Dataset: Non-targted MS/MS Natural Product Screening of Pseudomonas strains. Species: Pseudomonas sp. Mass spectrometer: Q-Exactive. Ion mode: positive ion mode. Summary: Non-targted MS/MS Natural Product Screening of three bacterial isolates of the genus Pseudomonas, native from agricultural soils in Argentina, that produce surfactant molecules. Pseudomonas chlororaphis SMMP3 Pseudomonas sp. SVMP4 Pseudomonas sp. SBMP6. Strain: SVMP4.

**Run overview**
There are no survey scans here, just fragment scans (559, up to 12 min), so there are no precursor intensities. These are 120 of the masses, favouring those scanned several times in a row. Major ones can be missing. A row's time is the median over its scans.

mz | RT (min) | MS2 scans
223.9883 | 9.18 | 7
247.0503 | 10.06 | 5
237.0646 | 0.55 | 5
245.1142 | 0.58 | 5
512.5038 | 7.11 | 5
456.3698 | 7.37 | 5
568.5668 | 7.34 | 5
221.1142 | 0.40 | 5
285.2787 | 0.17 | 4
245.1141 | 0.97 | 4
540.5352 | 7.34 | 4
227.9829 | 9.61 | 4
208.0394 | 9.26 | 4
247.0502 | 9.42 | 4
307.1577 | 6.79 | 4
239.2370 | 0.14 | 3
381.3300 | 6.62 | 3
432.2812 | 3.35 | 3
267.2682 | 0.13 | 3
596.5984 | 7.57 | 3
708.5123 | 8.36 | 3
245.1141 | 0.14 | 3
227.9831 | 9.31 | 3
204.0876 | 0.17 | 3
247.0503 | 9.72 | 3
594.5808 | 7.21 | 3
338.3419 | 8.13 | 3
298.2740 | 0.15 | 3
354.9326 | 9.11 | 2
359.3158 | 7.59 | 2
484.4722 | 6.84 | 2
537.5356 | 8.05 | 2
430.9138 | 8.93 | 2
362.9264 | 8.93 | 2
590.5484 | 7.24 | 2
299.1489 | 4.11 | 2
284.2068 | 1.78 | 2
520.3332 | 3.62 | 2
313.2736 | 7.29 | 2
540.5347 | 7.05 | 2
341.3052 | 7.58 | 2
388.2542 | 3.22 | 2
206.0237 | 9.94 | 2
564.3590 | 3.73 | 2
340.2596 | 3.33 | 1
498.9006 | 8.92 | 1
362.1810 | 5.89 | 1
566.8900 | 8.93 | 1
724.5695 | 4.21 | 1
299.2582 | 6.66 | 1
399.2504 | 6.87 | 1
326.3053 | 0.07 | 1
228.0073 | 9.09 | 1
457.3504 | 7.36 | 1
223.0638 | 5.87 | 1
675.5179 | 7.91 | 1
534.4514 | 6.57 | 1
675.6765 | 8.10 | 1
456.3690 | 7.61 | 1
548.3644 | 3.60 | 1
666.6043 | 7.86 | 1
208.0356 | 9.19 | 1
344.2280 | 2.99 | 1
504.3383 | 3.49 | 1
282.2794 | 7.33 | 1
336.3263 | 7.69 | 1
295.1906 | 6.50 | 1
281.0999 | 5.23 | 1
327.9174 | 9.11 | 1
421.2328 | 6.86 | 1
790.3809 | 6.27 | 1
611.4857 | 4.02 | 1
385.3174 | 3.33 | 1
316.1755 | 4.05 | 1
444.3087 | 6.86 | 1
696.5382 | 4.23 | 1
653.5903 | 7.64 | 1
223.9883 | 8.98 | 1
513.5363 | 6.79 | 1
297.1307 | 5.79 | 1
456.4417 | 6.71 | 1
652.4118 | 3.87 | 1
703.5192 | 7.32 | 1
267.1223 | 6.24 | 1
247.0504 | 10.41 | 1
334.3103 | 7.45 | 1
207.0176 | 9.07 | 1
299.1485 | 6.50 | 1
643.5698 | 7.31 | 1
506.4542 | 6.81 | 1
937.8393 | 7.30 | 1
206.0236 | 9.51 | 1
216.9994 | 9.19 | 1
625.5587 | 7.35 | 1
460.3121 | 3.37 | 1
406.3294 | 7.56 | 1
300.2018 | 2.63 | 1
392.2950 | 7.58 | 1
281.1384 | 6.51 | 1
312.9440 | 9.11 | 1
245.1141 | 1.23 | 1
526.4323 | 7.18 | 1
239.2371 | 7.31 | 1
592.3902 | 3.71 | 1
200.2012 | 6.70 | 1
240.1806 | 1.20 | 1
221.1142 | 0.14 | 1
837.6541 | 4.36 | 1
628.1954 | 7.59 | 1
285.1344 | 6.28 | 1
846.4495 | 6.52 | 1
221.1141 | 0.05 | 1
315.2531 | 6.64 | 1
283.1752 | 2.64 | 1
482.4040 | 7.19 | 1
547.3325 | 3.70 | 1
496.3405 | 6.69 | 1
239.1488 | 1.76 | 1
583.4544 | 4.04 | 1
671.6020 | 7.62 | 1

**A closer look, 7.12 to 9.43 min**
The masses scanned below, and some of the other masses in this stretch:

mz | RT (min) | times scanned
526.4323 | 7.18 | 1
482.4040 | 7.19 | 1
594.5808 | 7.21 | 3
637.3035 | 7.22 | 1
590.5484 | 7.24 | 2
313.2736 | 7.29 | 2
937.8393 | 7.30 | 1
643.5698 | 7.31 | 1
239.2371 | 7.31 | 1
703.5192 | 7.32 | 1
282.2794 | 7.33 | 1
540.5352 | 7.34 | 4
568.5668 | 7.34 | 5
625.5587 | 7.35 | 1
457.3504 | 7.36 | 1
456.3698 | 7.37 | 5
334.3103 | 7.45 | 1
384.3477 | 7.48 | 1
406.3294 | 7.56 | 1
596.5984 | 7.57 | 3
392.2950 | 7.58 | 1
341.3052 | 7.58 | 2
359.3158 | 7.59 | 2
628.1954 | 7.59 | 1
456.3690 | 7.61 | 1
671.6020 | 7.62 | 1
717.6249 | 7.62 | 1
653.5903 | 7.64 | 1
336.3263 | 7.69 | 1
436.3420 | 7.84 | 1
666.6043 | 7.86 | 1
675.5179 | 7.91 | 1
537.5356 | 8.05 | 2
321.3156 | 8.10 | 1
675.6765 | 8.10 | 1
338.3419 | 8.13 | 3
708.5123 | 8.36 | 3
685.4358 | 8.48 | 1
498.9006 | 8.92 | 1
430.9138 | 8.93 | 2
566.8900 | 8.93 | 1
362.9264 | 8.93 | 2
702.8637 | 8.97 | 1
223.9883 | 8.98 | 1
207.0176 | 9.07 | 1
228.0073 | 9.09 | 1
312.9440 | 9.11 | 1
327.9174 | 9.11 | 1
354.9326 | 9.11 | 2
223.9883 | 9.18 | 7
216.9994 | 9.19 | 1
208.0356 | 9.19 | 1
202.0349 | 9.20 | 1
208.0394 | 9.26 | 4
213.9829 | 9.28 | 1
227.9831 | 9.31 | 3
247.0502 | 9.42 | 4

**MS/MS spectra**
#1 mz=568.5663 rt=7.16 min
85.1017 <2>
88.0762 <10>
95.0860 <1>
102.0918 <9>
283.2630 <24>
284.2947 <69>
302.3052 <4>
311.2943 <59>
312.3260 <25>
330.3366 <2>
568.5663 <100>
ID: Composition C36H74NO3+; not identified further. (p = 0.99). Likely class: Fatty Acyls.
Peak formulas, by exact mass:
  568.5663 C36H74NO3+ (precursor)
  312.3260 C20H42NO+
  311.2943 C20H39O2+
  302.3052 C18H40NO2+
  284.2947 C18H38NO+
  283.2630 C18H35O2+

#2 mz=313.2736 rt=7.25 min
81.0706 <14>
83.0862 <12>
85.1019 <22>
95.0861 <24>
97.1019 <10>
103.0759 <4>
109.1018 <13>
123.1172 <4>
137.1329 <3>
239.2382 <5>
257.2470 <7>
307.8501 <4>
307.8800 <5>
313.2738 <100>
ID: Composition C19H37O3+; not identified further. (p = 1.00). Likely class: Glycerolipids.
Peak formulas, by exact mass:
  313.2738 C19H37O3+ (precursor)
  239.2382 C16H31O+ (C3H6O2 lost)
  137.1329 C10H17+
  123.1172 C9H15+
  109.1018 C8H13+
  103.0759 C5H11O2+
  97.1019 C7H13+
  95.0861 C7H11+
  85.1019 C6H13+
  83.0862 C6H11+
  81.0706 C6H9+

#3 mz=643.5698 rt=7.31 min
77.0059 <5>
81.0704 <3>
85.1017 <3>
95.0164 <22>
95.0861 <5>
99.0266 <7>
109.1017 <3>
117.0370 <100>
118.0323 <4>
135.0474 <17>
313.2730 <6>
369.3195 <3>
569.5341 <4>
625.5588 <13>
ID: Formula candidates: C39H79O4S+ 0.19. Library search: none.

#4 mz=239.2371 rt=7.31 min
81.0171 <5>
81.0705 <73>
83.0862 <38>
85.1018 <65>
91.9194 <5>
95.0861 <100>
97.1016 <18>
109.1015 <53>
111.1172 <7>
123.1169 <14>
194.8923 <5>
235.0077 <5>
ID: Composition C16H31O+; not identified further. (p = 1.00).
Peak formulas, by exact mass:
  123.1169 C9H15+
  111.1172 C8H15+
  109.1015 C8H13+
  97.1016 C7H13+
  95.0861 C7H11+
  85.1018 C6H13+
  83.0862 C6H11+
  81.0705 C6H9+

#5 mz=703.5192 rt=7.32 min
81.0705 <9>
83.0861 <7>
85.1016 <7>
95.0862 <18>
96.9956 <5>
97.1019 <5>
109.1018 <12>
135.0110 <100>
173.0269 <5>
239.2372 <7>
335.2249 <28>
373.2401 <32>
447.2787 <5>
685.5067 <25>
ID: Formula candidates: C39H75O8S+ 0.15; C41H72N2O5P+ 0.12. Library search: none.

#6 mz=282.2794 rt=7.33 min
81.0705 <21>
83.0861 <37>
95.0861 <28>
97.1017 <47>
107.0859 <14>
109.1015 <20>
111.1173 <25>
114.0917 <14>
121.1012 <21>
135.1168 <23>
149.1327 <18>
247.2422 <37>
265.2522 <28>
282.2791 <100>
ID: Tentatively the lipid FA 18:1 amide (C18H35NO, [M+H]+). (p = 0.52).
Peak formulas, by exact mass:
  282.2791 C18H36NO+ (precursor)
  247.2422 C18H31+ (H2O + NH3 lost)
  149.1327 C11H17+
  135.1168 C10H15+
  121.1012 C9H13+
  114.0917 C6H12NO+
  111.1173 C8H15+
  109.1015 C8H13+
  107.0859 C8H11+
  97.1017 C7H13+
  95.0861 C7H11+
  83.0861 C6H11+
  81.0705 C6H9+

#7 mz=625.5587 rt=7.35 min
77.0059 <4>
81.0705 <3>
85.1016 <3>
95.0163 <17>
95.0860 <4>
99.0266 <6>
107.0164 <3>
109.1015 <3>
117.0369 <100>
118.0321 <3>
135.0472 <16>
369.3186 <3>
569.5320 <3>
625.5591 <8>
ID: Formula candidates: C39H77O3S+ 0.13. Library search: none.

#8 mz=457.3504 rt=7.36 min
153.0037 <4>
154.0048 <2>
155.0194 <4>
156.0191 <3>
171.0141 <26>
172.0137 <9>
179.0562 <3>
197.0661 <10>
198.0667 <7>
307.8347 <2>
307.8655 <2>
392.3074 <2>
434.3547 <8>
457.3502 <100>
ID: Ion formula probably C24H50NaO6+. This ion alone may not settle the call.

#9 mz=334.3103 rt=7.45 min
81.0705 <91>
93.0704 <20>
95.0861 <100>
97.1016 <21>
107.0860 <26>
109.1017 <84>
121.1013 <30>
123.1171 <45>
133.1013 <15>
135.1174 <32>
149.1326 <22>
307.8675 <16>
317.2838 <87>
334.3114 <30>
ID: Composition C22H40NO+; not identified further. (p = 1.00).
Peak formulas, by exact mass:
  334.3114 C22H40NO+ (precursor)
  317.2838 C22H37O+ (NH3 lost)
  149.1326 C11H17+
  135.1174 C10H15+
  133.1013 C10H13+
  123.1171 C9H15+
  121.1013 C9H13+
  109.1017 C8H13+
  107.0860 C8H11+
  97.1016 C7H13+
  95.0861 C7H11+
  93.0704 C7H9+
  81.0705 C6H9+

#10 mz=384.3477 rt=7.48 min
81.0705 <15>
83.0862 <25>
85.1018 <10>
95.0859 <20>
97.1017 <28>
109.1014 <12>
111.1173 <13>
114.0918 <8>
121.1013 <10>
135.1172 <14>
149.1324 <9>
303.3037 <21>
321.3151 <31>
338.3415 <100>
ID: Likely formula C23H45NO3 ([M+H]+, ion C23H46NO3+). (p = 0.98).
Peak formulas, by exact mass:
  338.3415 C22H44NO+ (CH2O2 lost)
  321.3151 C22H41O+ (CH5NO2 lost)
  149.1324 C11H17+
  135.1172 C10H15+
  121.1013 C9H13+
  114.0918 C6H12NO+
  111.1173 C8H15+
  109.1014 C8H13+
  97.1017 C7H13+
  95.0859 C7H11+
  85.1018 C6H13+
  83.0862 C6H11+
  81.0705 C6H9+
Candidates for C23H45NO3 [M+H]+, with the chance of each:
  23-amino-23-oxotricosanoic acid, NC(=O)CCCCCCCCCCCCCCCCCCCCCC(=O)O 0.14
  something else 0.86

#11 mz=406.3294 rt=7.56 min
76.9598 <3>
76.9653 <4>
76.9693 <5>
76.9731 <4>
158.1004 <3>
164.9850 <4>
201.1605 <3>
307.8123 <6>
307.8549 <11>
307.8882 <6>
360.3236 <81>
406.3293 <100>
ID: Appears at about the same time as scan 10, and the two masses fit one molecule, C23H45NO3, as [M+H]+ there and [M+Na]+ here. The ion is then C23H45NNaO3+.
Peak formulas, by exact mass:
  406.3293 C23H45NNaO3+ (precursor)
  360.3236 C22H43NNaO+ (CH2O2 lost)
Candidates for C23H45NO3 [M+Na]+, with the chance of each:
  Serinolamide A, CCCCCCCCCCCCCC=CCCC(=O)N(C)C(CO)COC 0.28
  something else 0.72

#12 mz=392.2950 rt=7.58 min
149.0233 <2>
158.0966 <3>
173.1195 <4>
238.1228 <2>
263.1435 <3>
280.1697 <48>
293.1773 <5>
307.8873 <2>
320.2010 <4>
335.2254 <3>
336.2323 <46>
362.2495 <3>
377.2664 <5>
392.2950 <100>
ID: Likely formula C27H37NO ([M+H]+, ion C27H38NO+). (p = 0.80).
Peak formulas, by exact mass:
  392.2950 C27H38NO+ (precursor)
  362.2495 C25H32NO+ (C2H6 lost)
  336.2323 C23H30NO+ (C4H8 lost)
  320.2010 C22H26NO+ (C5H12 lost)
  293.1773 C20H23NO+•
  280.1697 C19H22NO+
  263.1435 C19H19O+
  158.0966 C11H12N+

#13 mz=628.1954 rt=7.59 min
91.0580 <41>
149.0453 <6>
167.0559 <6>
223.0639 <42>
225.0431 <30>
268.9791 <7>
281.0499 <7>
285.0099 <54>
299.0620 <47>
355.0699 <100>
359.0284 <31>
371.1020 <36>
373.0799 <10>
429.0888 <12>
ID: Reads as siloxane background ion. (p = 0.95)

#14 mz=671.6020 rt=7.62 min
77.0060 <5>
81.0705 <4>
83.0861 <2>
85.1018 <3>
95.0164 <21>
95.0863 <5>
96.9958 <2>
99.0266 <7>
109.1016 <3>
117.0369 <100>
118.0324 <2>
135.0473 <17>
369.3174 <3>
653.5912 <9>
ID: Formula candidates: C41H83O4S+ 0.17. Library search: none.

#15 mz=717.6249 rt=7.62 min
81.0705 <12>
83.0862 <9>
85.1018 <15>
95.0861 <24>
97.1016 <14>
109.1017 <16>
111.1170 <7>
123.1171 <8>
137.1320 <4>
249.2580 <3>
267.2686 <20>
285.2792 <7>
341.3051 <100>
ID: Composition C42H85O8+; not identified further. (p = 1.00). Likely class: Glycerolipids.
Peak formulas, by exact mass:
  341.3051 C21H41O3+
  285.2792 C18H37O2+
  267.2686 C18H35O+
  137.1320 C10H17+
  123.1171 C9H15+
  111.1170 C8H15+
  109.1017 C8H13+
  97.1016 C7H13+
  95.0861 C7H11+
  85.1018 C6H13+
  83.0862 C6H11+
  81.0705 C6H9+

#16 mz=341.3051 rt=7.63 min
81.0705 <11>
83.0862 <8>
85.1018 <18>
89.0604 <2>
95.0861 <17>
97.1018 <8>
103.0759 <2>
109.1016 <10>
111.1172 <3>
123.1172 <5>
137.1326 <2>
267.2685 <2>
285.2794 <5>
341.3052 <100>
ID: Composition C21H41O3+; not identified further. (p = 1.00). Likely class: Glycerolipids.
Peak formulas, by exact mass:
  341.3052 C21H41O3+ (precursor)
  285.2794 C18H37O2+ (C3H4O lost)
  267.2685 C18H35O+ (C3H6O2 lost)
  137.1326 C10H17+
  123.1172 C9H15+
  111.1172 C8H15+
  109.1016 C8H13+
  103.0759 C5H11O2+
  97.1018 C7H13+
  95.0861 C7H11+
  85.1018 C6H13+
  83.0862 C6H11+
  81.0705 C6H9+

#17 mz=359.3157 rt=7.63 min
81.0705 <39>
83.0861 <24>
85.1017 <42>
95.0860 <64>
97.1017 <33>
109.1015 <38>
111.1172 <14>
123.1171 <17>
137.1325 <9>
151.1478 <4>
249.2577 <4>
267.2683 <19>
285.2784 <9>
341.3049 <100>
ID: Tentative: MG 18:0 (C21H42O4, [M+H]+). Branching and the place of the chain on the backbone are not determined.
Peak formulas, by exact mass:
  341.3049 C21H41O3+ (H2O lost)
  267.2683 C18H35O+ (C3H8O3 lost)
  249.2577 C18H33+
  151.1478 C11H19+
  137.1325 C10H17+
  123.1171 C9H15+
  111.1172 C8H15+
  109.1015 C8H13+
  97.1017 C7H13+
  95.0860 C7H11+
  85.1017 C6H13+
  83.0861 C6H11+
  81.0705 C6H9+

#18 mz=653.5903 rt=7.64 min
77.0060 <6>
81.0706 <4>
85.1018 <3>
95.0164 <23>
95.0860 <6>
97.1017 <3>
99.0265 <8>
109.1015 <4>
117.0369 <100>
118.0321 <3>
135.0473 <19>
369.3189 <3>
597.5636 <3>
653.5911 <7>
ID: Formula candidates: C41H81O3S+ 0.10. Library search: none.

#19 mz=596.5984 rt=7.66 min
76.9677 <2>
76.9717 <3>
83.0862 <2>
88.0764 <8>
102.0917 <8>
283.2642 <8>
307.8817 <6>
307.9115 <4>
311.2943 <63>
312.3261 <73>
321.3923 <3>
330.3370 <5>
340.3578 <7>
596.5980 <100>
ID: Composition C38H78NO3+; not identified further. (p = 1.00).
Peak formulas, by exact mass:
  596.5980 C38H78NO3+ (precursor)
  340.3578 C22H46NO+
  330.3370 C20H44NO2+
  312.3261 C20H42NO+
  311.2943 C20H39O2+
  283.2642 C18H35O2+

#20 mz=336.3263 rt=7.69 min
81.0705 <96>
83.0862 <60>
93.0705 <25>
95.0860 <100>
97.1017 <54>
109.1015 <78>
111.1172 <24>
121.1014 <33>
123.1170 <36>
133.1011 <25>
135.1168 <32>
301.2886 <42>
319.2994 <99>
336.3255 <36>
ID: Likely formula C22H41NO ([M+H]+, ion C22H42NO+). (p = 0.95).
Peak formulas, by exact mass:
  336.3255 C22H42NO+ (precursor)
  319.2994 C22H39O+ (NH3 lost)
  135.1168 C10H15+
  133.1011 C10H13+
  123.1170 C9H15+
  121.1014 C9H13+
  111.1172 C8H15+
  109.1015 C8H13+
  97.1017 C7H13+
  95.0860 C7H11+
  93.0705 C7H9+
  83.0862 C6H11+
  81.0705 C6H9+

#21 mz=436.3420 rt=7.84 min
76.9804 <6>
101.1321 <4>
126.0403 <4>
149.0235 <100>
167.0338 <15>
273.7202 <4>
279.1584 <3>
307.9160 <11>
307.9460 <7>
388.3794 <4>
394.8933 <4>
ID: Likely formula C26H42O4 ([M+NH4]+, ion C26H46NO4+). A better scan would help confirm this. (p = 0.83).
Peak formulas, by exact mass:
  167.0338 C8H7O4+
  149.0235 C8H5O3+
Candidates for C26H42O4 [M+NH4]+, with the chance of each:
  Diisononyl phthalate, CC(C)CCCCCCOC(=O)c1ccccc1C(=O)OCCCCCCC(C)C 0.23
  Octyl decyl phthalate, CCCCCCCCCCOC(=O)c1ccccc1C(=O)OCCCCCCCC 0.05
  Di(2,6-dimethyl-4-heptyl) phthalate, CC(C)CC(CC(C)C)OC(=O)c1ccccc1C(=O)OC(CC(C)C)CC(C)C 0.05
  something else 0.67

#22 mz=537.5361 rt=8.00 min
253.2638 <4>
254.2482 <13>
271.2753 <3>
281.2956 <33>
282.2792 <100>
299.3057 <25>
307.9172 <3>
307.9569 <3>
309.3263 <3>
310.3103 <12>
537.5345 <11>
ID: Tentatively N-[2-(hexadecanoylamino)ethyl]hexadecanamide, CCCCCCCCCCCCCCCC(=O)NCCNC(=O)CCCCCCCCCCCCCCC or a related isomer (C34H68N2O2, [M+H]+). (p = 0.57).
Peak formulas, by exact mass:
  537.5345 C34H69N2O2+ (precursor)
  310.3103 C20H40NO+
  299.3057 C18H39N2O+
  282.2792 C18H36NO+
  281.2956 C18H37N2+
  254.2482 C16H32NO+

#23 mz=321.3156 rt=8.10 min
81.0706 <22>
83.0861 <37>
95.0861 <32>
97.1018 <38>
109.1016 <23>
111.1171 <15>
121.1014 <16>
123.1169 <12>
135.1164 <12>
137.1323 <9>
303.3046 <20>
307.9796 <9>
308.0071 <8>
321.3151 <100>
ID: Composition C22H41O+; not identified further. May be an in-source fragment. (p = 1.00).
Peak formulas, by exact mass:
  321.3151 C22H41O+ (precursor)
  303.3046 C22H39+ (H2O lost)
  137.1323 C10H17+
  135.1164 C10H15+
  123.1169 C9H15+
  121.1014 C9H13+
  111.1171 C8H15+
  109.1016 C8H13+
  97.1018 C7H13+
  95.0861 C7H11+
  83.0861 C6H11+
  81.0706 C6H9+

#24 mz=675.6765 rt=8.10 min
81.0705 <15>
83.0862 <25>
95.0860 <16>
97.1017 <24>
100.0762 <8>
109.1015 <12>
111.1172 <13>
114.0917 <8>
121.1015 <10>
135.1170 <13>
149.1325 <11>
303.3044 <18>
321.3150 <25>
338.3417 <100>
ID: Composition C44H87N2O2+; not identified further. (p = 0.99). Likely class: Fatty Acyls.
Peak formulas, by exact mass:
  338.3417 C22H44NO+
  321.3150 C22H41O+
  303.3044 C22H39+
  149.1325 C11H17+
  135.1170 C10H15+
  121.1015 C9H13+
  114.0917 C6H12NO+
  111.1172 C8H15+
  109.1015 C8H13+
  100.0762 C5H10NO+
  97.1017 C7H13+
  95.0860 C7H11+
  83.0862 C6H11+
  81.0705 C6H9+

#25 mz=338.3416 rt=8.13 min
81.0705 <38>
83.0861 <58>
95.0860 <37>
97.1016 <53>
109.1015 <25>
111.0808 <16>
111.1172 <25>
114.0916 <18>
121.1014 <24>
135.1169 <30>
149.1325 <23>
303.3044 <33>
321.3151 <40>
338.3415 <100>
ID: Composition C22H44NO+; not identified further. May be an in-source fragment. (p = 1.00).
Peak formulas, by exact mass:
  338.3415 C22H44NO+ (precursor)
  321.3151 C22H41O+ (NH3 lost)
  303.3044 C22H39+ (H2O + NH3 lost)
  149.1325 C11H17+
  135.1169 C10H15+
  121.1014 C9H13+
  114.0916 C6H12NO+
  111.1172 C8H15+
  111.0808 C7H11O+
  109.1015 C8H13+
  97.1016 C7H13+
  95.0860 C7H11+
  83.0861 C6H11+
  81.0705 C6H9+

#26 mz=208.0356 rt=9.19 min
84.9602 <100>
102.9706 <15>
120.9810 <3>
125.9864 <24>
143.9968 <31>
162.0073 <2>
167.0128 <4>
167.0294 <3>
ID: Reads as inorganic or metal-containing ion. (p = 0.65)

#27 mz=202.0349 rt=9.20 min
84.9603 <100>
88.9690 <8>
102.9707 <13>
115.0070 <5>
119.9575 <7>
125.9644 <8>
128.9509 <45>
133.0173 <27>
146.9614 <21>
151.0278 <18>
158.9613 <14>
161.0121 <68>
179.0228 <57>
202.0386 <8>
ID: Reads as inorganic or metal-containing ion. (p = 0.65)

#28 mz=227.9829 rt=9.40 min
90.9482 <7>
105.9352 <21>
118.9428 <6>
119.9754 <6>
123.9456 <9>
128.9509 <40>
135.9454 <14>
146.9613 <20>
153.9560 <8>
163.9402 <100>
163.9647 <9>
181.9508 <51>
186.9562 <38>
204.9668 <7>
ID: Reads as inorganic or metal-containing ion. (p = 0.80)

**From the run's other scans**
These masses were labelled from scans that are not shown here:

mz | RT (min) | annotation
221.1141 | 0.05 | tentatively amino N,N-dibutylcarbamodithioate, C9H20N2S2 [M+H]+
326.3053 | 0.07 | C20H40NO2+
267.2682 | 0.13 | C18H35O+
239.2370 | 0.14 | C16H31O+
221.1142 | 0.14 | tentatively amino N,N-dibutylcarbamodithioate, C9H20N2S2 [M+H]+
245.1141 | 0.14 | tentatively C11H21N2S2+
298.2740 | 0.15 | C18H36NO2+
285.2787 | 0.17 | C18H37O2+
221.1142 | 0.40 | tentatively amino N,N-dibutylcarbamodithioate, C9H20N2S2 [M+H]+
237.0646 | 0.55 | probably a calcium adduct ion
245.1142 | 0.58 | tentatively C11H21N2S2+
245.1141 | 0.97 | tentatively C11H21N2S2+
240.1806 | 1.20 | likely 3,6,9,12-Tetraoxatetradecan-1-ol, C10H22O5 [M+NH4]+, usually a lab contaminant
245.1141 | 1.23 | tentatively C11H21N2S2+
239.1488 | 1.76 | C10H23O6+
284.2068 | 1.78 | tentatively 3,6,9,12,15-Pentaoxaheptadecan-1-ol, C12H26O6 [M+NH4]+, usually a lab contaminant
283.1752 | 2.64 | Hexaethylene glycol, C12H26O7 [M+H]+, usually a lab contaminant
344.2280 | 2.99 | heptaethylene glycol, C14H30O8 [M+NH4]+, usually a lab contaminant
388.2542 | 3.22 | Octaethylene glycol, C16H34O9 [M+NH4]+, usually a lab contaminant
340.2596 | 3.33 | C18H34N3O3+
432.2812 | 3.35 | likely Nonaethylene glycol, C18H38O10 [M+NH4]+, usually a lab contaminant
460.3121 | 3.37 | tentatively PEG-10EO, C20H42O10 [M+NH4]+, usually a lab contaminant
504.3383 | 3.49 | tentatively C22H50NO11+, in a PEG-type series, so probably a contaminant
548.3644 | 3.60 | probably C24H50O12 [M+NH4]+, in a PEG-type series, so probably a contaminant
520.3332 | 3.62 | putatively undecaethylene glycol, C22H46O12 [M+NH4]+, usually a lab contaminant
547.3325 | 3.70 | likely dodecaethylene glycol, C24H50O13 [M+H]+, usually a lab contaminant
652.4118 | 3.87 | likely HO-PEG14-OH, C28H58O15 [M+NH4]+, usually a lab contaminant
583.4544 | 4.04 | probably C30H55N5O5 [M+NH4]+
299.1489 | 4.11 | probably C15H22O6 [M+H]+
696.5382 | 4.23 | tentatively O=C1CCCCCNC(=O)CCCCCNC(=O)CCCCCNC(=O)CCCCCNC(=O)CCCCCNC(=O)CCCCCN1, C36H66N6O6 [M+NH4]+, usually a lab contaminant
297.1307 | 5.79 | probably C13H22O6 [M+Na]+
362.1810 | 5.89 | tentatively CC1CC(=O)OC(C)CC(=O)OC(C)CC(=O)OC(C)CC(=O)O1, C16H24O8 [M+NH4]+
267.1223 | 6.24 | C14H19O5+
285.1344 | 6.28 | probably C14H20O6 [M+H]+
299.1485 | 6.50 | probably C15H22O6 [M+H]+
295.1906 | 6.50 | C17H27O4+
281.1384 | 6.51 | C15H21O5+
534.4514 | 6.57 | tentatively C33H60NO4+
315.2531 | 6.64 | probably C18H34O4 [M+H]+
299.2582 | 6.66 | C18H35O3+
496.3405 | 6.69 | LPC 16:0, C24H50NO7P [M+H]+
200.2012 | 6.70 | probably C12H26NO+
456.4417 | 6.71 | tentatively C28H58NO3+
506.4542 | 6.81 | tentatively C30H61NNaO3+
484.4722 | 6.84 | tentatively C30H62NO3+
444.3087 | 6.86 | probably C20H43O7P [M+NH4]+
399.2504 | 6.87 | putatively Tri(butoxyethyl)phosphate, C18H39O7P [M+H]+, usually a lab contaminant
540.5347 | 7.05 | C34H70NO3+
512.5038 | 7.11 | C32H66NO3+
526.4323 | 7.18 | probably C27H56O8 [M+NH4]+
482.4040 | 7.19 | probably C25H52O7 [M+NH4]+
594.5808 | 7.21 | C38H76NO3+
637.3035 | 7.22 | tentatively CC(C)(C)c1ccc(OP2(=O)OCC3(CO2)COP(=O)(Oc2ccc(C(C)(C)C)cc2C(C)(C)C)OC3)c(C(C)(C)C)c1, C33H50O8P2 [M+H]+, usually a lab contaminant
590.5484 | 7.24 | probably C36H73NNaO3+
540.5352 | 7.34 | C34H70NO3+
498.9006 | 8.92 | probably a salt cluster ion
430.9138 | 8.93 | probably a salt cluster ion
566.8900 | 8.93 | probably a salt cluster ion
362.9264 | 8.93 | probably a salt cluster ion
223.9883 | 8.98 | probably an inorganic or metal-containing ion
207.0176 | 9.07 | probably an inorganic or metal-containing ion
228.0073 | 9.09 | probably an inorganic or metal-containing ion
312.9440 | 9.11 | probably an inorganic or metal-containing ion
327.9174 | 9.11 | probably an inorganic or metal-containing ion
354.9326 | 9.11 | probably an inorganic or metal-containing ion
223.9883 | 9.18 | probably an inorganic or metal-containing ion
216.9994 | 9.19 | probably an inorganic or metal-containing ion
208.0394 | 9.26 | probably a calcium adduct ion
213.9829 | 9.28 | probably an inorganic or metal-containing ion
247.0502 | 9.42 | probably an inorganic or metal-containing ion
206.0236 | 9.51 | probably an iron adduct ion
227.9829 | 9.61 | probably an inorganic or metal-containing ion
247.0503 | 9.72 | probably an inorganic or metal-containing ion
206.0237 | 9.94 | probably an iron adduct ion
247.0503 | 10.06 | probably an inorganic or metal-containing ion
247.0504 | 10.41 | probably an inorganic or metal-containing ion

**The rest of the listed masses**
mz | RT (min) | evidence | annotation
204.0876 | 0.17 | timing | probably [M+H-NH3]+ of the molecule that gives 221.1142 (tentatively amino N,N-dibutylcarbamodithioate)
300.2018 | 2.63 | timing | probably [M+NH4]+ of the molecule that gives 283.1752 (Hexaethylene glycol), usually a lab contaminant
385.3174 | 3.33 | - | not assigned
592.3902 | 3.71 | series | probably an ethoxylated polymer, one of a series 44.026 Da apart in neutral mass
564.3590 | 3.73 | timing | probably [M+NH4]+ of the molecule that gives 547.3325 (likely dodecaethylene glycol), usually a lab contaminant
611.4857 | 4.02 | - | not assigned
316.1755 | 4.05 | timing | probably [M+NH4]+ of the molecule that gives 299.1489 (C15H22O6)
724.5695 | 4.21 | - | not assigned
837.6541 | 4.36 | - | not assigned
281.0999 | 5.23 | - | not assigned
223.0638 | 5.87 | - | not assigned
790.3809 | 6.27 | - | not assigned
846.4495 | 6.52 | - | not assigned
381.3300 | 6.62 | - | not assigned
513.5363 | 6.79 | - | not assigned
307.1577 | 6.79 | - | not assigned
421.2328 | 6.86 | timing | probably [M+Na]+ of the molecule that gives 399.2504 (putatively Tri(butoxyethyl)phosphate), usually a lab contaminant
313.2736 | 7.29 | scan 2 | C19H37O3+
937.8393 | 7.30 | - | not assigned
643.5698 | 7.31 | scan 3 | not assigned
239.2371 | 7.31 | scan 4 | C16H31O+
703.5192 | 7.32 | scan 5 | not assigned
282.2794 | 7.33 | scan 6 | tentatively FA 18:1 amide, C18H35NO [M+H]+, usually a lab contaminant
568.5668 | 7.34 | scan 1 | C36H74NO3+
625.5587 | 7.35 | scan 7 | not assigned
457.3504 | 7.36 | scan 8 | tentatively C24H50NaO6+
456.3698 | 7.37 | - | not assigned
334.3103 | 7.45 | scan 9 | C22H40NO+
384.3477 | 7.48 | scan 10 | probably C23H45NO3 [M+H]+
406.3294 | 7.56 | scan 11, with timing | probably [M+Na]+ of the molecule that gives 384.3477 (C23H45NO3)
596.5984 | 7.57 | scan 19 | C38H78NO3+
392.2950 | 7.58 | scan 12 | probably C27H37NO [M+H]+
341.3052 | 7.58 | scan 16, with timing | probably [M+H-H2O]+ of the molecule that gives 359.3158 (tentatively MG 18:0 or an isomer)
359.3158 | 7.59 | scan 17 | tentatively MG 18:0 or an isomer, C21H42O4 [M+H]+
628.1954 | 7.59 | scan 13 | probably a siloxane background ion
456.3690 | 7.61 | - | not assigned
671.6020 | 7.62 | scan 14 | not assigned
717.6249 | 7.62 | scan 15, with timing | probably [2M+H]+ of the molecule that gives 359.3158 (tentatively MG 18:0 or an isomer)
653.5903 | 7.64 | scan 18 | not assigned
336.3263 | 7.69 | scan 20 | probably C22H41NO [M+H]+
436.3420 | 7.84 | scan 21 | probably C26H42O4 [M+NH4]+
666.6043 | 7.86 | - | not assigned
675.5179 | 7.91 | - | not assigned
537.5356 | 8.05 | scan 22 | tentatively N-[2-(hexadecanoylamino)ethyl]hexadecanamide or an isomer, C34H68N2O2 [M+H]+, usually a lab contaminant
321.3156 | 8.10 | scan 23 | C22H41O+
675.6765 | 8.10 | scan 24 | C44H87N2O2+
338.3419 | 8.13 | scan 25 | C22H44NO+
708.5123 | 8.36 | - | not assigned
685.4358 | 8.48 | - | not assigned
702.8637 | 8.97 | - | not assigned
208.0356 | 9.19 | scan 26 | probably an inorganic or metal-containing ion
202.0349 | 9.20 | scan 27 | probably an inorganic or metal-containing ion
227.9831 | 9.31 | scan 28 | probably an inorganic or metal-containing ion

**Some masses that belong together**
- At 0.14 min, 2 masses probably come from one molecule, tentatively amino N,N-dibutylcarbamodithioate (C9H20N2S2): 221.1142 [M+H]+ and 204.0876 [M+H-NH3]+.
- At 2.64 min, 2 masses probably come from one molecule, Hexaethylene glycol (C12H26O7), usually a lab contaminant: 283.1752 [M+H]+ and 300.2018 [M+NH4]+.
- At 3.70 min, 2 masses probably come from one molecule, likely dodecaethylene glycol (C24H50O13), usually a lab contaminant: 547.3325 [M+H]+ and 564.3590 [M+NH4]+.
- At 4.11 min, 2 masses probably come from one molecule, C15H22O6: 299.1489 [M+H]+ and 316.1755 [M+NH4]+.
- At 6.87 min, 2 masses probably come from one molecule, putatively Tri(butoxyethyl)phosphate (C18H39O7P), usually a lab contaminant: 399.2504 [M+H]+ and 421.2328 [M+Na]+.
- At 7.48 min, 2 masses probably come from one molecule, C23H45NO3: 384.3477 [M+H]+ and 406.3294 [M+Na]+.
- At 7.59 min, 3 masses probably come from one molecule, tentatively MG 18:0 or an isomer (C21H42O4): 359.3158 [M+H]+, 341.3052 [M+H-H2O]+ and 717.6249 [2M+H]+.